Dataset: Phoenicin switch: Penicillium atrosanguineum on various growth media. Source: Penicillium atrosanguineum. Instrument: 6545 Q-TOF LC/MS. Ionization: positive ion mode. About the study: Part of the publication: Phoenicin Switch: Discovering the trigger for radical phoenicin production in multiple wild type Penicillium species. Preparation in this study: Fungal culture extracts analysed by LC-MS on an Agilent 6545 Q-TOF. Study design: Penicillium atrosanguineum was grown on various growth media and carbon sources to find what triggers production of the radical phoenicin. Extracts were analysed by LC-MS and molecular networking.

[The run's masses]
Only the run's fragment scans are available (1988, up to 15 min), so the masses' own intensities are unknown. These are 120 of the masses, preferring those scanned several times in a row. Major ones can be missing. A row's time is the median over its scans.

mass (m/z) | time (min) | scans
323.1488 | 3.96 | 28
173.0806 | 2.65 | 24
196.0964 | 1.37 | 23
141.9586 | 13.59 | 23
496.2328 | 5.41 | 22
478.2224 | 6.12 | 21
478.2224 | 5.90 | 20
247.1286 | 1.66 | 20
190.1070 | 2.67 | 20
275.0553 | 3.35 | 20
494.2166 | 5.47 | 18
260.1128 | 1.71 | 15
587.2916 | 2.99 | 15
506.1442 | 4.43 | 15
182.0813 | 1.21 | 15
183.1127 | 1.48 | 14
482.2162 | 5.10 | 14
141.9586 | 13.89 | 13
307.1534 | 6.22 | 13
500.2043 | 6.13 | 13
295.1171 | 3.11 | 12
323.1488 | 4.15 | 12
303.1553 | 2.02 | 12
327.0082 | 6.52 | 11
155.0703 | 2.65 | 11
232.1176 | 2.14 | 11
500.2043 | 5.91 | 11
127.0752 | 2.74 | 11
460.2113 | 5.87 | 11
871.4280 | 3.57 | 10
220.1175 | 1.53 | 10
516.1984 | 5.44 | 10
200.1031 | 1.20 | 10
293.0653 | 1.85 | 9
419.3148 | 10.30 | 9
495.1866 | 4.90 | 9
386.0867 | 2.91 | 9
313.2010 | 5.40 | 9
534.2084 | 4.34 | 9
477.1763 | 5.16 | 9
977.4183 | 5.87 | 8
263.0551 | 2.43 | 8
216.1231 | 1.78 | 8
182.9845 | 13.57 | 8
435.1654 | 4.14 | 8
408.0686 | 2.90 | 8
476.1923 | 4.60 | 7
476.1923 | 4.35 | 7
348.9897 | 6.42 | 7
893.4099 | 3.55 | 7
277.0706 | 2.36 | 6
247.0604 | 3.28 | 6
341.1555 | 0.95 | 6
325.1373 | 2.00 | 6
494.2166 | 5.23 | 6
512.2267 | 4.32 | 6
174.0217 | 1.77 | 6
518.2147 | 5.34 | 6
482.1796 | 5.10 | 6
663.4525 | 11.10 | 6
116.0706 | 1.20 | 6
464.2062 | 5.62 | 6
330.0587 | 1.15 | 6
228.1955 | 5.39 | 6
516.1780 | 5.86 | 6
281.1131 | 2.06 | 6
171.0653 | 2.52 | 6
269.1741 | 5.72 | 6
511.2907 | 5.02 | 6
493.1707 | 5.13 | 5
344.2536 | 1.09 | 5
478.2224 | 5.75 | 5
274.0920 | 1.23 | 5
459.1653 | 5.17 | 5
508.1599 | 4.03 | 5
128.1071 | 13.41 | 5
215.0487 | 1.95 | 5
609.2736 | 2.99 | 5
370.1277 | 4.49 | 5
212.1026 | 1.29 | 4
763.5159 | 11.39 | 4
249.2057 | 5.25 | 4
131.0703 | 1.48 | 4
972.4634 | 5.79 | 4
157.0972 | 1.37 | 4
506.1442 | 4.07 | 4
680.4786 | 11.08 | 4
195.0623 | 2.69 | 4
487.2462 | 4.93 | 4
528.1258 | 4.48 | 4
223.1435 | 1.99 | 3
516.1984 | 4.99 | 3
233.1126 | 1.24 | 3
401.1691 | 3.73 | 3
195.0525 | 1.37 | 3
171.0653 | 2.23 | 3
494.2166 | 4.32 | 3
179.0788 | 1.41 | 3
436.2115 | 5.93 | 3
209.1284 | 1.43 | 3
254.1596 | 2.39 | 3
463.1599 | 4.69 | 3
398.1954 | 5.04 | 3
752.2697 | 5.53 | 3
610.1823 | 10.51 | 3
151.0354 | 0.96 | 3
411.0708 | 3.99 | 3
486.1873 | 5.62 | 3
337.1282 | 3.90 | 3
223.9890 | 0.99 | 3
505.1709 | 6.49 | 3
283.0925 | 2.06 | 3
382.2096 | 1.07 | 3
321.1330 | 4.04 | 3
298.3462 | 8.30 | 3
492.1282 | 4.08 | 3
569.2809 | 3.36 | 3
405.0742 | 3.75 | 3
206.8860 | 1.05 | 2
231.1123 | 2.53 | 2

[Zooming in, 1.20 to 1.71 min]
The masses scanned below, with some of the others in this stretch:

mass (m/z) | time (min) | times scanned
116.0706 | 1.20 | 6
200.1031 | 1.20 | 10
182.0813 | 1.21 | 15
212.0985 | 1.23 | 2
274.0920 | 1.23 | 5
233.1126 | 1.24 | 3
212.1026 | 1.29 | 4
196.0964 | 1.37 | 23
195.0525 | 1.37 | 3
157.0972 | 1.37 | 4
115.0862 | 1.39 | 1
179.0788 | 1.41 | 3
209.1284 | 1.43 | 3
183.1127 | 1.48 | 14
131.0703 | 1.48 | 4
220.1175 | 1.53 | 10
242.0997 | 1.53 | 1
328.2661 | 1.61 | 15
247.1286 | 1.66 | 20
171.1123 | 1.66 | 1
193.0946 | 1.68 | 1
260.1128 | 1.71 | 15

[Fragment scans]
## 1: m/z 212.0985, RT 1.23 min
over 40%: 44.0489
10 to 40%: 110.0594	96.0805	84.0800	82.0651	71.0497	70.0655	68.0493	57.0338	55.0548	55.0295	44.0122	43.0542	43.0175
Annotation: Small ions: 84.0800 C5H10N+, 68.0493 C4H6N+, 55.0295 C2H3N2+, 44.0489 C2H6N+, 43.0175 C2H3O+.

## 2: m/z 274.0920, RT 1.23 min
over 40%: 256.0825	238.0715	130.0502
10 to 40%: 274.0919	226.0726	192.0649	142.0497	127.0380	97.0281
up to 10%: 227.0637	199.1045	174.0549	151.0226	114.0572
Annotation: The ion is C11H16NO7+. Confidence 0.99. Likely class: Carboxylic acids and derivatives.
Candidates for C11H17NO8 [M+H-H2O]+, with the chance of each: N-Fructosyl pyroglutamate, O=C(O)C1CCC(=O)N1CC1(O)OC(CO)C(O)C1O 0.12 | O=C(O)C1CCC(=O)N1CC1(O)OCC(O)C(O)C1O 0.07 | O=C(CN1C(=O)CCC1C(=O)O)C(O)C(O)C(O)CO 0.04 | other 0.77
Peak assignments: 274.0919 = C11H16NO7+ (precursor) | 256.0825 = C11H14NO6+ loss of H2O | 238.0715 = C11H12NO5+ loss of 2 H2O | 192.0649 = C10H10NO3+ | 174.0549 = C10H8NO2+ | 151.0226 = C4H7O6+ | 142.0497 = C6H8NO3+ | 130.0502 = C5H8NO3+ | 127.0380 = C6H7O3+ | 97.0281 = C5H5O2+

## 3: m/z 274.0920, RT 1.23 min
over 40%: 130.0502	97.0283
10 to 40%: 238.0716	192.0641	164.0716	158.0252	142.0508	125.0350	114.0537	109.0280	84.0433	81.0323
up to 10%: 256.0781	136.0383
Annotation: The ion is C11H16NO7+. Confidence 0.99.
Candidates for C11H17NO8 [M+H-H2O]+, with the chance of each: N-Fructosyl pyroglutamate, O=C(O)C1CCC(=O)N1CC1(O)OC(CO)C(O)C1O 0.12 | O=C(O)C1CCC(=O)N1CC1(O)OCC(O)C(O)C1O 0.07 | O=C(CN1C(=O)CCC1C(=O)O)C(O)C(O)C(O)CO 0.04 | other 0.77
Peak assignments: 238.0716 = C11H12NO5+ loss of 2 H2O | 192.0641 = C10H10NO3+ | 136.0383 = C7H6NO2+ | 130.0502 = C5H8NO3+ | 114.0537 = C5H8NO2+ | 109.0280 = C6H5O2+ | 97.0283 = C5H5O2+ | 84.0433 = C4H6NO+ | 81.0323 = C5H5O+

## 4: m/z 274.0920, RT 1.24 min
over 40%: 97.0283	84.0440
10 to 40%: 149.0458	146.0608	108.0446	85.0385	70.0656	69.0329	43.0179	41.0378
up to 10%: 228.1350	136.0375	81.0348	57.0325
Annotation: The ion is C11H16NO7+. A better scan would help confirm this. Confidence 0.97.
Candidates for C11H17NO8 [M+H-H2O]+, with the chance of each: N-Fructosyl pyroglutamate, O=C(O)C1CCC(=O)N1CC1(O)OC(CO)C(O)C1O 0.11 | O=C(O)C1CCC(=O)N1CC1(O)OCC(O)C(O)C1O 0.06 | O=C(CN1C(=O)CCC1C(=O)O)C(O)C(O)C(O)CO 0.04 | other 0.79
Peak assignments: 146.0608 = C9H8NO+ | 108.0446 = C6H6NO+ | 97.0283 = C5H5O2+ | 84.0440 = C4H6NO+ | 70.0656 = C4H8N+ | 69.0329 = C4H5O+ | 57.0325 = C3H5O+ | 43.0179 = C2H3O+ | 41.0378 = C3H5+

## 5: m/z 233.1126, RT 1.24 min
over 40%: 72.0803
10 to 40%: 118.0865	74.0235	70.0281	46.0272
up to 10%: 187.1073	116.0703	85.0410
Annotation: [M+H]+ of C9H16N2O5; a weak lead is Aspartyl-Valine, CC(C)C(NC(=O)C(N)CC(=O)O)C(=O)O or something close to it. Confidence 0.64.
Candidates for C9H16N2O5 [M+H]+, with the chance of each: CC(C)C(NC(=O)CC(N)C(=O)O)C(=O)O 0.13 | Aspartyl-Valine, CC(C)C(NC(=O)C(N)CC(=O)O)C(=O)O 0.13 | other 0.74
Peak assignments: 187.1073 = C8H15N2O3+ loss of CH2O2 | 118.0865 = C5H12NO2+ | 116.0703 = C5H10NO2+ | 74.0235 = C2H4NO2+ | 72.0803 = C4H10N+ | 70.0281 = C3H4NO+

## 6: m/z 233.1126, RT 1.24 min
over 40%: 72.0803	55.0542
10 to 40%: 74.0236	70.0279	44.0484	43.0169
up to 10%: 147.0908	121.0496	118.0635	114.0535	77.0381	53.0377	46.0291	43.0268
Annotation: C9H17N2O5+; most likely C9H16N2O5 as [M+H]+. No structure assigned. Confidence 0.96.
Peak assignments: 121.0496 = C4H9O4+ | 77.0381 = C6H5+ | 74.0236 = C2H4NO2+ | 72.0803 = C4H10N+ | 70.0279 = C3H4NO+ | 55.0542 = C4H7+ | 53.0377 = C4H5+ | 46.0291 = CH4NO+ | 44.0484 = C2H6N+ | 43.0169 = C2H3O+

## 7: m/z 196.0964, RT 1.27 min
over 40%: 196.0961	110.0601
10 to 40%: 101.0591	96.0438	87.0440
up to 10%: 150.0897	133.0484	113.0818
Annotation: The ion is C10H14NO3+. Confidence 1.00.
Candidates for C10H13NO3 [M+H]+, with the chance of each: 4-(2-methyl-6-oxo-1-pyridinyl)butanoic acid, Cc1cccc(=O)n1CCCC(=O)O 0.07 | 4-(3-methyl-2-oxo-1-pyridinyl)butanoic acid, Cc1cccn(CCCC(=O)O)c1=O 0.04 | 4-(4-methyl-2-oxo-1-pyridinyl)butanoic acid, Cc1ccn(CCCC(=O)O)c(=O)c1 0.04 | other 0.85
Peak assignments: 196.0961 = C10H14NO3+ (precursor) | 110.0601 = C6H8NO+ loss of C4H6O2 | 101.0591 = C5H9O2+ loss of C5H5NO | 96.0438 = C5H6NO+ | 87.0440 = C4H7O2+

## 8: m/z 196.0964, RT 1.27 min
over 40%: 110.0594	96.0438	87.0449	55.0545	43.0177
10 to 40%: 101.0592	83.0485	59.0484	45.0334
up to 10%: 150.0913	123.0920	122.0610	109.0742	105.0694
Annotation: The ion is C10H14NO3+. Confidence 1.00.
Candidates for C10H13NO3 [M+H]+, with the chance of each: 4-(2-methyl-6-oxo-1-pyridinyl)butanoic acid, Cc1cccc(=O)n1CCCC(=O)O 0.07 | 4-(3-methyl-2-oxo-1-pyridinyl)butanoic acid, Cc1cccn(CCCC(=O)O)c1=O 0.04 | 4-(4-methyl-2-oxo-1-pyridinyl)butanoic acid, Cc1ccn(CCCC(=O)O)c(=O)c1 0.04 | other 0.85
Peak assignments: 150.0913 = C9H12NO+ loss of CH2O2 | 110.0594 = C6H8NO+ loss of C4H6O2 | 105.0694 = C8H9+ loss of C2H5NO3 | 101.0592 = C5H9O2+ loss of C5H5NO | 96.0438 = C5H6NO+ | 87.0449 = C4H7O2+ | 83.0485 = C5H7O+ | 59.0484 = C3H7O+ | 55.0545 = C4H7+ | 45.0334 = C2H5O+ | 43.0177 = C2H3O+

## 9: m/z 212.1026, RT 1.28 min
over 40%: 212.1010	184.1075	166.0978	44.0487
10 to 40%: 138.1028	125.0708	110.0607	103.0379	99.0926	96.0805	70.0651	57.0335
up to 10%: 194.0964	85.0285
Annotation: C9H14N3O3+; most likely C9H13N3O3 as [M+H]+. No structure assigned. Confidence 0.90.
Peak assignments: 212.1010 = C9H14N3O3+ (precursor) | 184.1075 = C8H14N3O2+ loss of CO | 166.0978 = C8H12N3O+ loss of CH2O2 | 138.1028 = C7H12N3+ loss of C2H2O3 | 125.0708 = C6H9N2O+ loss of C3H5NO2 | 110.0607 = C6H8NO+ | 103.0379 = C4H7O3+ | 96.0805 = C6H10N+ | 85.0285 = C4H5O2+ | 70.0651 = C4H8N+ | 57.0335 = C3H5O+ | 44.0487 = C2H6N+

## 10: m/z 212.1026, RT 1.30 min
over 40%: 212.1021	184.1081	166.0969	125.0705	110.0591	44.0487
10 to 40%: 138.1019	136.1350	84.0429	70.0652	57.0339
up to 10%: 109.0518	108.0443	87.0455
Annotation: C9H14N3O3+; most likely C9H13N3O3 as [M+H]+. No structure assigned. Confidence 0.89.
Peak assignments: 212.1021 = C9H14N3O3+ (precursor) | 184.1081 = C8H14N3O2+ loss of CO | 166.0969 = C8H12N3O+ loss of CH2O2 | 138.1019 = C7H12N3+ loss of C2H2O3 | 125.0705 = C6H9N2O+ loss of C3H5NO2 | 110.0591 = C6H8NO+ | 108.0443 = C6H6NO+ | 70.0652 = C4H8N+ | 57.0339 = C3H5O+ | 44.0487 = C2H6N+

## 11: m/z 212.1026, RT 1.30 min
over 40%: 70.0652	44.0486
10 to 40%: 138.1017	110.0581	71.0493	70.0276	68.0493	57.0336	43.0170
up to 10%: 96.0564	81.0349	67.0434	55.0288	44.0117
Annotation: Tentative composition C9H14N3O3+. Confidence 0.67.
Peak assignments: 138.1017 = C7H12N3+ loss of C2H2O3 | 96.0564 = C4H6N3+ | 71.0493 = C4H7O+ | 70.0652 = C4H8N+ | 70.0276 = C3H4NO+ | 68.0493 = C4H6N+ | 57.0336 = C3H5O+ | 55.0288 = C2H3N2+ | 44.0486 = C2H6N+ | 43.0170 = C2H3O+

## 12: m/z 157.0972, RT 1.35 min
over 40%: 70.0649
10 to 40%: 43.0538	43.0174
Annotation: C7H13N2O2+; most likely C7H12N2O2 as [M+H]+. No structure assigned. Confidence 0.82.
Candidates for C7H12N2O2 [M+H]+, with the chance of each: CC(=O)NC1CCCNC1=O 0.07 | 1-acetylpyrrolidine-2-carboxamide, CC(=O)N1CCCC1C(N)=O 0.04 | other 0.89
Peak assignments: 70.0649 = C4H8N+ loss of C3H5NO2 | 43.0538 = C3H7+ | 43.0174 = C2H3O+

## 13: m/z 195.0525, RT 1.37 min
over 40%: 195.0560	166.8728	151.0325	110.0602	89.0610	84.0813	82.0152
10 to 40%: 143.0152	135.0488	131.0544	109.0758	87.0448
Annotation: Appears at about the same time as scan 12, and together they fit one molecule, C7H12N2O2, as [M+H]+ there and [M+K]+ here. Without that clue: Small ions: 87.0448 C4H7O2+, 84.0813 C5H10N+.

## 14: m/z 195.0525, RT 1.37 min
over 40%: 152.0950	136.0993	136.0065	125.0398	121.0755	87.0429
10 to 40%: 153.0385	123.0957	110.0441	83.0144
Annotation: Elutes with scan 12, and together they fit one molecule, C7H12N2O2, as [M+H]+ there and [M+K]+ here. The ion is then C7H12KN2O2+.

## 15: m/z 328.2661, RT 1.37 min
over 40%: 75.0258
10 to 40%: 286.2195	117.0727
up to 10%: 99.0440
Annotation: Ranked ion formulas (unconfirmed): C19H38NOS+ 0.22. Mass differences fit C3H6 to 286.2195.

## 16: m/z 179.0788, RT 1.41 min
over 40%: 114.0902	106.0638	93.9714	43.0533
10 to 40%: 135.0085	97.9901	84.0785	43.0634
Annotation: Comes out with scan 12, and the two masses fit one molecule, C7H12N2O2, as [M+H]+ there and [M+Na]+ here. That would make the ion C7H12N2NaO2+.

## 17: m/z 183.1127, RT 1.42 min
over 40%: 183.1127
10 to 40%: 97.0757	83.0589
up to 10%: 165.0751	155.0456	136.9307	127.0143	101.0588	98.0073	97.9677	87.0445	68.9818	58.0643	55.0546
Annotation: Tentative composition C9H15N2O2+. A better scan would help confirm this. Confidence 0.82.
Peak assignments: 183.1127 = C9H15N2O2+ (precursor) | 101.0588 = C5H9O2+ loss of C4H6N2 | 97.0757 = C5H9N2+ loss of C4H6O2 | 87.0445 = C4H7O2+ loss of C5H8N2 | 58.0643 = C3H8N+ | 55.0546 = C4H7+

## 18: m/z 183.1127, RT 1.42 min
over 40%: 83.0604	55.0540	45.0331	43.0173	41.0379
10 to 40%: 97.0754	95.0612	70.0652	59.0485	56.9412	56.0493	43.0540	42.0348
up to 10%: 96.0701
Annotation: Tentative composition C9H15N2O2+. Confidence 0.58.
Candidates, with the chance of each: C[n+]1ccn(CCCCC(=O)O)c1 as [M]+ (in silico) 0.09 | 4-(2,3-dimethylimidazol-3-ium-1-yl)butanoate, Cc1n(CCCC(=O)[O-])cc[n+]1C as [M]+ 0.05 | other 0.86
Peak assignments: 97.0754 = C5H9N2+ loss of C4H6O2 | 95.0612 = C5H7N2+ loss of C4H8O2 | 83.0604 = C4H7N2+ | 70.0652 = C4H8N+ | 59.0485 = C3H7O+ | 56.0493 = C3H6N+ | 55.0540 = C4H7+ | 45.0331 = C2H5O+ | 43.0540 = C3H7+ | 43.0173 = C2H3O+ | 42.0348 = C2H4N+ | 41.0379 = C3H5+

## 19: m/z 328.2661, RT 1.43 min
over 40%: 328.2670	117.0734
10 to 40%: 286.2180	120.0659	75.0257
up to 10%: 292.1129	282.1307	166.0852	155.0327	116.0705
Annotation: Ranked ion formulas (unconfirmed): C19H38NOS+ 0.20. Small ions: 120.0659 C4H10NO3+.

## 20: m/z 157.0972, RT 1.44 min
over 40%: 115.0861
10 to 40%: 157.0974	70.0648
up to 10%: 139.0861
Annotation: C7H13N2O2+; most likely C7H12N2O2 as [M+H]+. No structure assigned. Confidence 0.84.
Candidates for C7H12N2O2 [M+H]+, with the chance of each: CC(=O)NC1CCCNC1=O 0.33 | other 0.67
Peak assignments: 157.0974 = C7H13N2O2+ (precursor) | 139.0861 = C7H11N2O+ loss of H2O | 115.0861 = C5H11N2O+ loss of C2H2O | 70.0648 = C4H8N+ loss of C3H5NO2

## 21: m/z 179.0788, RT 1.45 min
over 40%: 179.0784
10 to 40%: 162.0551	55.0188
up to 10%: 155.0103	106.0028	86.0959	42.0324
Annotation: Appears at about the same time as scan 12, and the two masses fit one molecule, C7H12N2O2, as [M+H]+ there and [M+Na]+ here. That would make the ion C7H12N2NaO2+.

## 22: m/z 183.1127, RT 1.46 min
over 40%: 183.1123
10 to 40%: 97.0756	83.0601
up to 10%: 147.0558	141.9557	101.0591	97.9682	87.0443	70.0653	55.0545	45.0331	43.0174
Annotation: Tentative composition C9H15N2O2+. Confidence 0.66.
Candidates for C9H14N2O2 [M+H]+, with the chance of each: 4-(4,5-dimethylimidazol-1-yl)butanoic acid, Cc1ncn(CCCC(=O)O)c1C 0.13 | other 0.87
Peak assignments: 183.1123 = C9H15N2O2+ (precursor) | 101.0591 = C5H9O2+ loss of C4H6N2 | 97.0756 = C5H9N2+ loss of C4H6O2 | 87.0443 = C4H7O2+ loss of C5H8N2 | 83.0601 = C4H7N2+ | 70.0653 = C4H8N+ | 55.0545 = C4H7+ | 45.0331 = C2H5O+ | 43.0174 = C2H3O+

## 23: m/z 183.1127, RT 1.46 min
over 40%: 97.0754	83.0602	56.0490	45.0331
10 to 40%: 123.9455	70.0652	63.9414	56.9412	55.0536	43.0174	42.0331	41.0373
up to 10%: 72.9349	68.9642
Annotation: Tentative composition C9H15N2O2+. Confidence 0.58.
Candidates, with the chance of each: C[n+]1ccn(CCCCC(=O)O)c1 as [M]+ (in silico) 0.09 | 4-(2,3-dimethylimidazol-3-ium-1-yl)butanoate, Cc1n(CCCC(=O)[O-])cc[n+]1C as [M]+ 0.05 | other 0.86
Peak assignments: 97.0754 = C5H9N2+ loss of C4H6O2 | 83.0602 = C4H7N2+ | 70.0652 = C4H8N+ | 56.0490 = C3H6N+ | 55.0536 = C4H7+ | 45.0331 = C2H5O+ | 43.0174 = C2H3O+ | 42.0331 = C2H4N+

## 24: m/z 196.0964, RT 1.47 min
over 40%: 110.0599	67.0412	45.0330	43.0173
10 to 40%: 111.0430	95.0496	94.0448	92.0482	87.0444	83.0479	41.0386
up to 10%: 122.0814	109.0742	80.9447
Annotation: C10H14NO3+; most likely C10H13NO3 as [M+H]+. No structure assigned. Confidence 0.70.
Candidates, with the chance of each: Cc1ccc(C=NCCCC(=O)O)o1 as [M+H]+ (in silico) 0.07 | 4-[[5-(hydroxymethyl)furan-2-yl]methylamino]butanoic acid, O=C(O)CCCNCc1ccc(CO)o1 as [M+H-H2O]+ 0.04 | other 0.89
Peak assignments: 111.0430 = C6H7O2+ loss of C4H7NO | 110.0599 = C6H8NO+ loss of C4H6O2 | 95.0496 = C6H7O+ | 92.0482 = C6H6N+ | 87.0444 = C4H7O2+ | 83.0479 = C5H7O+ | 45.0330 = C2H5O+ | 43.0173 = C2H3O+ | 41.0386 = C3H5+

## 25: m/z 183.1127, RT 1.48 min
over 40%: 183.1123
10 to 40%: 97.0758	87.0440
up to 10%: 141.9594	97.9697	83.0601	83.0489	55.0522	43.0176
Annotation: Tentative composition C9H15N2O2+. Confidence 0.66.
Candidates for C9H14N2O2 [M+H]+, with the chance of each: 4-(4,5-dimethylimidazol-1-yl)butanoic acid, Cc1ncn(CCCC(=O)O)c1C 0.13 | other 0.87
Peak assignments: 183.1123 = C9H15N2O2+ (precursor) | 97.0758 = C5H9N2+ loss of C4H6O2 | 87.0440 = C4H7O2+ loss of C5H8N2 | 83.0601 = C4H7N2+ | 83.0489 = C5H7O+ | 43.0176 = C2H3O+

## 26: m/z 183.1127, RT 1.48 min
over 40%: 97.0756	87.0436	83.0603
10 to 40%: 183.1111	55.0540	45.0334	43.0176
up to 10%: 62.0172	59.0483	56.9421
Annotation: Tentative composition C9H15N2O2+. Confidence 0.83.
Peak assignments: 183.1111 = C9H15N2O2+ (precursor) | 97.0756 = C5H9N2+ loss of C4H6O2 | 87.0436 = C4H7O2+ loss of C5H8N2 | 83.0603 = C4H7N2+ | 59.0483 = C3H7O+ | 55.0540 = C4H7+ | 45.0334 = C2H5O+ | 43.0176 = C2H3O+

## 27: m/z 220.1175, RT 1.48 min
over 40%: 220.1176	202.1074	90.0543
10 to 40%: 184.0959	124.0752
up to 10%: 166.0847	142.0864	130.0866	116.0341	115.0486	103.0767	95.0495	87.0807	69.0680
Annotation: [M+H]+ of pantothenic acid (C9H17NO5); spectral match. CC(C)(CO)C(O)C(=O)NCCC(=O)O.
Peak assignments: 220.1176 = C9H18NO5+ (precursor) | 202.1074 = C9H16NO4+ loss of H2O | 184.0959 = C9H14NO3+ loss of 2 H2O | 142.0864 = C7H12NO2+ loss of C2H6O3 | 124.0752 = C7H10NO+ | 116.0341 = C4H6NO3+ (*C(=O)NCCC(=O)O) | 95.0495 = C6H7O+ | 90.0543 = C3H8NO2+ | 87.0807 = C5H11O+

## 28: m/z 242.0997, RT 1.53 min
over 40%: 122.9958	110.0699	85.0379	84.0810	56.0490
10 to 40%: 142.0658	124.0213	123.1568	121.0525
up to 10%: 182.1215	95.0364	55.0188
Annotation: Comes out with scan 27, and the two masses fit one molecule, C9H17NO5, as [M+H]+ there and [M+Na]+ here. The ion is then C9H17NNaO5+.
Peak assignments: 121.0525 = C7H7NO+• | 84.0810 = C5H10N+ | 56.0490 = C3H6N+ | 55.0188 = C3H3O+

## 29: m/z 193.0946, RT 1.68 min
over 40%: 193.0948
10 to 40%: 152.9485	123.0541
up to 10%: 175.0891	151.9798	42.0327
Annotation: Tentative composition C8H14N2NaO2+.

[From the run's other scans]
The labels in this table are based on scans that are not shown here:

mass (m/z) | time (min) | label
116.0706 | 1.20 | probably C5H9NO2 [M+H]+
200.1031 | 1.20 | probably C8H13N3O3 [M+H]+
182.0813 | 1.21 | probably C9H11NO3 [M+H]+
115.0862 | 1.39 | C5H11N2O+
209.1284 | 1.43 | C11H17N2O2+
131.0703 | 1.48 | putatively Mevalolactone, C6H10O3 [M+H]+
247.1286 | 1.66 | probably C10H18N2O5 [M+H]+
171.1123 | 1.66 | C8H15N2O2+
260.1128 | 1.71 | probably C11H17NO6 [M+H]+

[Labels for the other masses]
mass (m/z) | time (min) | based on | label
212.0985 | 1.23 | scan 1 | unknown
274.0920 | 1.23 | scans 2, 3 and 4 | C11H16NO7+
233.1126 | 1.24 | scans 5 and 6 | tentatively Aspartyl-Valine or an isomer, C9H16N2O5 [M+H]+
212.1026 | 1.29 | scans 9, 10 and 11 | probably C9H13N3O3 [M+H]+
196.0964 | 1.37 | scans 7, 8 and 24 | probably C10H13NO3 [M+H]+
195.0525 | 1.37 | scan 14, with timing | probably [M+K]+ of the molecule that gives 157.0972 (C7H12N2O2)
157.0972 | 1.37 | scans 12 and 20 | probably C7H12N2O2 [M+H]+
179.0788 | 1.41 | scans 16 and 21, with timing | probably [M+Na]+ of the molecule that gives 157.0972 (C7H12N2O2)
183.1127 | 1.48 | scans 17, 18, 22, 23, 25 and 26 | tentatively C9H15N2O2+
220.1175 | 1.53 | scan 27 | putatively pantothenic acid, C9H17NO5 [M+H]+
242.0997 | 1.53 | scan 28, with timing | probably [M+Na]+ of the molecule that gives 220.1175 (putatively pantothenic acid)
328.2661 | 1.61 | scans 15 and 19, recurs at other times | unknown (perhaps background, or a peak's tail)
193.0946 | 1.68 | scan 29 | tentatively C8H14N2NaO2+

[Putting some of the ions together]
- At 1.37 min, 3 masses probably come from one molecule, C7H12N2O2: 157.0972 [M+H]+, 179.0788 [M+Na]+ and 195.0525 [M+K]+.
- At 1.53 min, 2 masses probably come from one molecule, putatively pantothenic acid (C9H17NO5): 220.1175 [M+H]+ and 242.0997 [M+Na]+.